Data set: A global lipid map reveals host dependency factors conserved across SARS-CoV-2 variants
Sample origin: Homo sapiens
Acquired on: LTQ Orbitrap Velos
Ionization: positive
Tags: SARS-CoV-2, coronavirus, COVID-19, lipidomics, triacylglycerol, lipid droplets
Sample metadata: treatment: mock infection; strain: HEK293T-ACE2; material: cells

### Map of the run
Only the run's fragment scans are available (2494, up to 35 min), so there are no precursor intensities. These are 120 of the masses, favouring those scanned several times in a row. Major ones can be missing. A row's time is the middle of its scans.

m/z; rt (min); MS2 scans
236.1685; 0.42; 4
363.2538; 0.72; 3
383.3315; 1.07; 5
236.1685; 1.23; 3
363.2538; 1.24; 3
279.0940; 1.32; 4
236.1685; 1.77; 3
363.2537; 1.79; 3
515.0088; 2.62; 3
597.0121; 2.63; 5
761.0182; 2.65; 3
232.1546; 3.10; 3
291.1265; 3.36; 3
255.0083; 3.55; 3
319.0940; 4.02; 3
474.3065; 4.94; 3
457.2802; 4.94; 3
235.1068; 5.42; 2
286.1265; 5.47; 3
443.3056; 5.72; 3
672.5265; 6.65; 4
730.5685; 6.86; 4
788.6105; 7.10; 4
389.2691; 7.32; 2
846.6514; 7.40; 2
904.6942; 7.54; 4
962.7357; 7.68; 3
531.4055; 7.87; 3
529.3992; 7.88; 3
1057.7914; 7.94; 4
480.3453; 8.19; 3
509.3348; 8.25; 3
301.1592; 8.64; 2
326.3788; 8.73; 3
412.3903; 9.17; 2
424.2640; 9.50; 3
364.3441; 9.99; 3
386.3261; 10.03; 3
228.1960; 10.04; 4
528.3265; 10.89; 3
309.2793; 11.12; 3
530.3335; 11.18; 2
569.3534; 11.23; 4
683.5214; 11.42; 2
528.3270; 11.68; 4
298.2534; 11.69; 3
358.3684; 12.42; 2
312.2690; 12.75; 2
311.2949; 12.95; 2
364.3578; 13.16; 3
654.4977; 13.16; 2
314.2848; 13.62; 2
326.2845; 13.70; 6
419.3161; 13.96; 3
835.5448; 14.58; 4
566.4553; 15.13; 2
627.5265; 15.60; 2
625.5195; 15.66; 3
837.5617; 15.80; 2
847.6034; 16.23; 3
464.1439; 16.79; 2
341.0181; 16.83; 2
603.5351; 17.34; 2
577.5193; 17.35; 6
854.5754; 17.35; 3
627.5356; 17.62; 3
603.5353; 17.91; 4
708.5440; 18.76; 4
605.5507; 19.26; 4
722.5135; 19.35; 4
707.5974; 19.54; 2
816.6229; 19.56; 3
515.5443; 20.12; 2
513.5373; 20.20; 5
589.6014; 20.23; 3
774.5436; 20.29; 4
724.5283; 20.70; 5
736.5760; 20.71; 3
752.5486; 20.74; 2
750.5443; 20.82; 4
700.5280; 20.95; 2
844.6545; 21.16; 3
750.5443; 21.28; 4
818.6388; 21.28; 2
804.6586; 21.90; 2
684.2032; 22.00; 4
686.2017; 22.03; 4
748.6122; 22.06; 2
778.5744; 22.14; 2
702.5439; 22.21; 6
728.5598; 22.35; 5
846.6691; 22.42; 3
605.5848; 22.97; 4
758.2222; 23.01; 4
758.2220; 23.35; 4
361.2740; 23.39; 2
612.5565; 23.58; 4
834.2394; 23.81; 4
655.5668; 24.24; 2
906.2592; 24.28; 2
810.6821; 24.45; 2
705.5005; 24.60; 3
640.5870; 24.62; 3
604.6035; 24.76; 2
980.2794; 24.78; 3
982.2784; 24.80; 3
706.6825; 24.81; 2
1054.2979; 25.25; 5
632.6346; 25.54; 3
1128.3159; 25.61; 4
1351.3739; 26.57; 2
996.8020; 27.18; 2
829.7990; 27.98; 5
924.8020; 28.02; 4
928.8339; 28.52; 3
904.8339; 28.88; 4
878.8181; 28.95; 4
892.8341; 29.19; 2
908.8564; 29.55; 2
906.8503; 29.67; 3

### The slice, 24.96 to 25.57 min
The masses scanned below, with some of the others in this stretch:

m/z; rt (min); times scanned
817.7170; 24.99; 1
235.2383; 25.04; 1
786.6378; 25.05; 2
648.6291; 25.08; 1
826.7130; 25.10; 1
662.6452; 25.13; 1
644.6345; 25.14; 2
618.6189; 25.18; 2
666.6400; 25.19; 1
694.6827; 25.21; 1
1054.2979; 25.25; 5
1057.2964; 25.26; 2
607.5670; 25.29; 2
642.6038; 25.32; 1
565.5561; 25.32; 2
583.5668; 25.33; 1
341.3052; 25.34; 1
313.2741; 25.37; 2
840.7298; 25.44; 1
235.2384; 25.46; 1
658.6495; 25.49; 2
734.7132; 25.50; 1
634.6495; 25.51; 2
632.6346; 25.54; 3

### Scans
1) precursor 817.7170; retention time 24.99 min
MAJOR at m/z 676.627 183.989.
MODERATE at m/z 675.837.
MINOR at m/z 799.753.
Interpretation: Probably PE-Cer 45:0;O2, C47H97N2O6P, as [M+H]+. This scan alone may not settle the call. (p = 0.70)

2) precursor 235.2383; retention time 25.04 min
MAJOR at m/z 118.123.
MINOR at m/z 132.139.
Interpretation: Tentative composition C12H31N2O2+. (p = 0.71).
Peaks:
  132.139 C7H18NO+
  118.123 C6H16NO+

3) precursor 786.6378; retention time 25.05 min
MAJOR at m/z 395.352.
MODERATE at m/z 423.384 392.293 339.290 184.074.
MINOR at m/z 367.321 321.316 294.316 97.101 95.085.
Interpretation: A weak lead: PE O-40:2, C45H88NO7P, [M+H]+. (p = 0.61).
Peaks:
  423.384 C27H51O3+
  395.352 C25H47O3+
  392.293 C20H43NO4P+
  339.290 C21H39O3+
  321.316 C22H41O+
  294.316 C20H40N+
  184.074 C5H15NO4P+

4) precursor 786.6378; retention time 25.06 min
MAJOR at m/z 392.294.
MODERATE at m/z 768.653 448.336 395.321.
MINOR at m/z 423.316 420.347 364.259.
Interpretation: Probably PE O-40:2, C45H88NO7P, as [M+H]+. This scan alone may not settle the call. (p = 0.71).
Peaks:
  392.294 C20H43NO4P+

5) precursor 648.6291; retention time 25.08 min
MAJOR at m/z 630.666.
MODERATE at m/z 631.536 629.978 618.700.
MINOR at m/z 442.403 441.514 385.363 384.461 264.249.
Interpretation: The ion is C42H82NO3+. This scan alone may not settle the call. Much of the strong signal is not assigned to this ion.

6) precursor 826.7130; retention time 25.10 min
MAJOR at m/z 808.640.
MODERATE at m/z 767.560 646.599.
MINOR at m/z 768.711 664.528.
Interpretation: Tentative composition C49H96NO8+. This scan alone may not settle the call. Much of the strong signal is not assigned to this ion.

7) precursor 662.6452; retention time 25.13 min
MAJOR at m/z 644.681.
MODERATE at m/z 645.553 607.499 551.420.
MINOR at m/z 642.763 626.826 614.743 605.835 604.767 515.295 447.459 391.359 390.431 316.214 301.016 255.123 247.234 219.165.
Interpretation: Tentative composition C43H84NO3+. This scan alone may not settle the call. Much of the strong signal is not assigned to this ion.

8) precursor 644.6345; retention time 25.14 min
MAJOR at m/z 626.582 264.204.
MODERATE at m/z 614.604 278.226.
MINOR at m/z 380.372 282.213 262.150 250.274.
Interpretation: The ion is C43H82NO2+. This scan alone may not settle the call. Much of the strong signal is not assigned to this ion.

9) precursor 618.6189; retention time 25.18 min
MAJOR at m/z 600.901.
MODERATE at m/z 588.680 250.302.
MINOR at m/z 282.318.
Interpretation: The ion is C41H80NO2+. This scan alone may not settle the call. Much of the strong signal is not assigned to this ion.

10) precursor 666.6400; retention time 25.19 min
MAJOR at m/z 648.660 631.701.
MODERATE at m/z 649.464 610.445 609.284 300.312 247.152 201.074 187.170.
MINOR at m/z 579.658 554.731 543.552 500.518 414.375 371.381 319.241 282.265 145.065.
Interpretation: Tentative composition C42H84NO4+. Much of the strong signal is not assigned to this ion.

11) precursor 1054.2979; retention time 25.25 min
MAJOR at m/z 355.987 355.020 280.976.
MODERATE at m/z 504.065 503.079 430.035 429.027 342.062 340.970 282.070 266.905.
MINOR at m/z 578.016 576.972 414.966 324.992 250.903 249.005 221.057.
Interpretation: Reads as siloxane background ion. This scan alone may not settle the call. (p = 0.93)

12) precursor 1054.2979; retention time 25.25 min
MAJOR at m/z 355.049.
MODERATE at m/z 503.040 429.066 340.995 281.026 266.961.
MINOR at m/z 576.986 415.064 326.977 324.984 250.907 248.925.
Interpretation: Reads as siloxane background ion. This scan alone may not settle the call. (p = 0.93)

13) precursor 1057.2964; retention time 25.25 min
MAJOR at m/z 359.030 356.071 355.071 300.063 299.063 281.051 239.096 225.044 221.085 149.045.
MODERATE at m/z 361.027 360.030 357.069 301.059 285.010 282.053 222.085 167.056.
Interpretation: Low-mass fragments fit 149.045 C5H9O5+.

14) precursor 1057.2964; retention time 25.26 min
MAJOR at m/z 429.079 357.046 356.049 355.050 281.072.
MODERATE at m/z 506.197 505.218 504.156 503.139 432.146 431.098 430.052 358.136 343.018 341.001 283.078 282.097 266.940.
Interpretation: Reads as siloxane background ion. This scan alone may not settle the call. (p = 0.93)

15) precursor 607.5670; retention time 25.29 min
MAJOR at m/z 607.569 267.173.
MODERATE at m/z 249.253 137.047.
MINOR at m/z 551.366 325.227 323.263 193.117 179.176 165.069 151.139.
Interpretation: The ion is C39H75O4+. This scan alone may not settle the call.

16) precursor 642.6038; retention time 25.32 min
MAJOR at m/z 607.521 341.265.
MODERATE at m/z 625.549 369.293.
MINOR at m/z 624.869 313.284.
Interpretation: Tentative composition C39H80NO5+. Much of the strong signal is not assigned to this ion.

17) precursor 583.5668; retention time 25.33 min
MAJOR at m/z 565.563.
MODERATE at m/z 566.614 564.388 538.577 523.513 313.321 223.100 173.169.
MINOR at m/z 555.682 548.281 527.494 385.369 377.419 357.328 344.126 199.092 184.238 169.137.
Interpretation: The ion is C37H75O4+. This scan alone may not settle the call.

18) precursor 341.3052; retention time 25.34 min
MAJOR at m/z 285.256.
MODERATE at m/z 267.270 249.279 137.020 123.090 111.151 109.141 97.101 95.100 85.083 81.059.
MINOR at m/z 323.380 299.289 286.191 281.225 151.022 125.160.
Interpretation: Tentative composition C21H41O3+.

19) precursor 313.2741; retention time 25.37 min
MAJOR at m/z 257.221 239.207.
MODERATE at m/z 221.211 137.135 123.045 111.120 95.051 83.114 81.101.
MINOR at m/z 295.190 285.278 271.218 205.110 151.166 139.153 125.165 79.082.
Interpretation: The ion is C19H37O3+. This scan alone may not settle the call. Much of the strong signal is not assigned to this ion.

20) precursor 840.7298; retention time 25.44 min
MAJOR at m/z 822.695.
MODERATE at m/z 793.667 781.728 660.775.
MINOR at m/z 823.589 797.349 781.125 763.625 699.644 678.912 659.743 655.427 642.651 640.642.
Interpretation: Probably HexCer 44:0;O3, C50H99NO9, as [M+H-H2O]+. (p = 0.74).
Peaks:
  822.695 C50H94O8+•
  781.728 C49H97O6+ (CHNO2 lost)

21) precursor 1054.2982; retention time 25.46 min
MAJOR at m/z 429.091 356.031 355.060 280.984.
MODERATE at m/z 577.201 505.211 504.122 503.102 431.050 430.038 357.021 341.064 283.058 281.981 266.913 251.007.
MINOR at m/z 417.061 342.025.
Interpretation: Reads as siloxane background ion. This scan alone may not settle the call. (p = 0.93)

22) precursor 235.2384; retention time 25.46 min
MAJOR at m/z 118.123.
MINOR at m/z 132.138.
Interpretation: The ion is C12H31N2O2+. This scan alone may not settle the call. (p = 0.95).
Peaks:
  132.138 C7H18NO+
  118.123 C6H16NO+

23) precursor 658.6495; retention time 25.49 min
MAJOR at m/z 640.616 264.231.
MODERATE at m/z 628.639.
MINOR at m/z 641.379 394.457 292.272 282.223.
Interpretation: A weak lead: Cer 44:2;O2, C44H85NO3, [M+H-H2O]+. This scan alone may not settle the call. (p = 0.55).
Peaks:
  640.616 C44H80O2+•
  628.639 C43H82NO+ (CH2O lost)

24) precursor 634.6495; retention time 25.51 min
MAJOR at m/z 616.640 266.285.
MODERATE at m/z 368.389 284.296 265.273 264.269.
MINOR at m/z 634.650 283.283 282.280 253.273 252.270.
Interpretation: Tentative composition C42H84NO2+. This scan alone may not settle the call. (p = 0.73).
Peaks:
  634.650 precursor
  616.640 C42H82NO+ (H2O lost)
  368.389 C24H50NO+
  284.296 C18H38NO+
  282.280 C18H36NO+
  266.285 C18H36N+
  264.269 C18H34N+
  252.270 C17H34N+

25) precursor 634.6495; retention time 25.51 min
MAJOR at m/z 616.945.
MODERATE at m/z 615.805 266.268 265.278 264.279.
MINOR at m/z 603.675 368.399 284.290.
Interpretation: Tentative composition C42H84NO2+. Much of the strong signal is not assigned to this ion.

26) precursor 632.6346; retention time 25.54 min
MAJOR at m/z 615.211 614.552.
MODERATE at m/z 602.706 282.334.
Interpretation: The ion is C42H82NO2+. This scan alone may not settle the call. Much of the strong signal is not assigned to this ion.

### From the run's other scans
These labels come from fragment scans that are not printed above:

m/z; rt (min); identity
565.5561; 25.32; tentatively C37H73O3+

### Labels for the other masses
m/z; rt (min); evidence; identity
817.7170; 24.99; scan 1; likely PE-Cer 45:0;O2, C47H97N2O6P [M+H]+
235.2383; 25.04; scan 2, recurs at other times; tentatively C12H31N2O2+ (perhaps background, or a peak's tail)
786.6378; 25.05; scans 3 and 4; likely PE O-40:2, C45H88NO7P [M+H]+
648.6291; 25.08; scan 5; probably C42H82NO3+ (the spectrum may be mixed)
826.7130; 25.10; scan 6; tentatively C49H96NO8+ (the spectrum may be mixed)
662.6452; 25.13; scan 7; tentatively C43H84NO3+ (the spectrum may be mixed)
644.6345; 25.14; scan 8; probably C43H82NO2+ (the spectrum may be mixed)
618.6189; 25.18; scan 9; probably C41H80NO2+ (the spectrum may be mixed)
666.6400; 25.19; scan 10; tentatively C42H84NO4+ (the spectrum may be mixed)
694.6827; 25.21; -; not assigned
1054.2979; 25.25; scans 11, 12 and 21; probably a siloxane background ion
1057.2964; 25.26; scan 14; probably a siloxane background ion
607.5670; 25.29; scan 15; probably C39H75O4+
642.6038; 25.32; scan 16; tentatively C39H80NO5+ (the spectrum may be mixed)
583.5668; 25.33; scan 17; probably C37H75O4+
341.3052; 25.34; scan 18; tentatively C21H41O3+
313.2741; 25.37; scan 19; probably C19H37O3+ (the spectrum may be mixed)
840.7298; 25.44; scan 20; likely HexCer 44:0;O3, C50H99NO9 [M+H-H2O]+
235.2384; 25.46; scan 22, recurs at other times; probably C12H31N2O2+ (perhaps background, or a peak's tail)
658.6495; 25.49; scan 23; tentatively Cer 44:2;O2, C44H85NO3 [M+H-H2O]+
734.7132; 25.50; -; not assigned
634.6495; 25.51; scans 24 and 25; tentatively C42H84NO2+
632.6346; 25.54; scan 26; probably C42H82NO2+ (the spectrum may be mixed)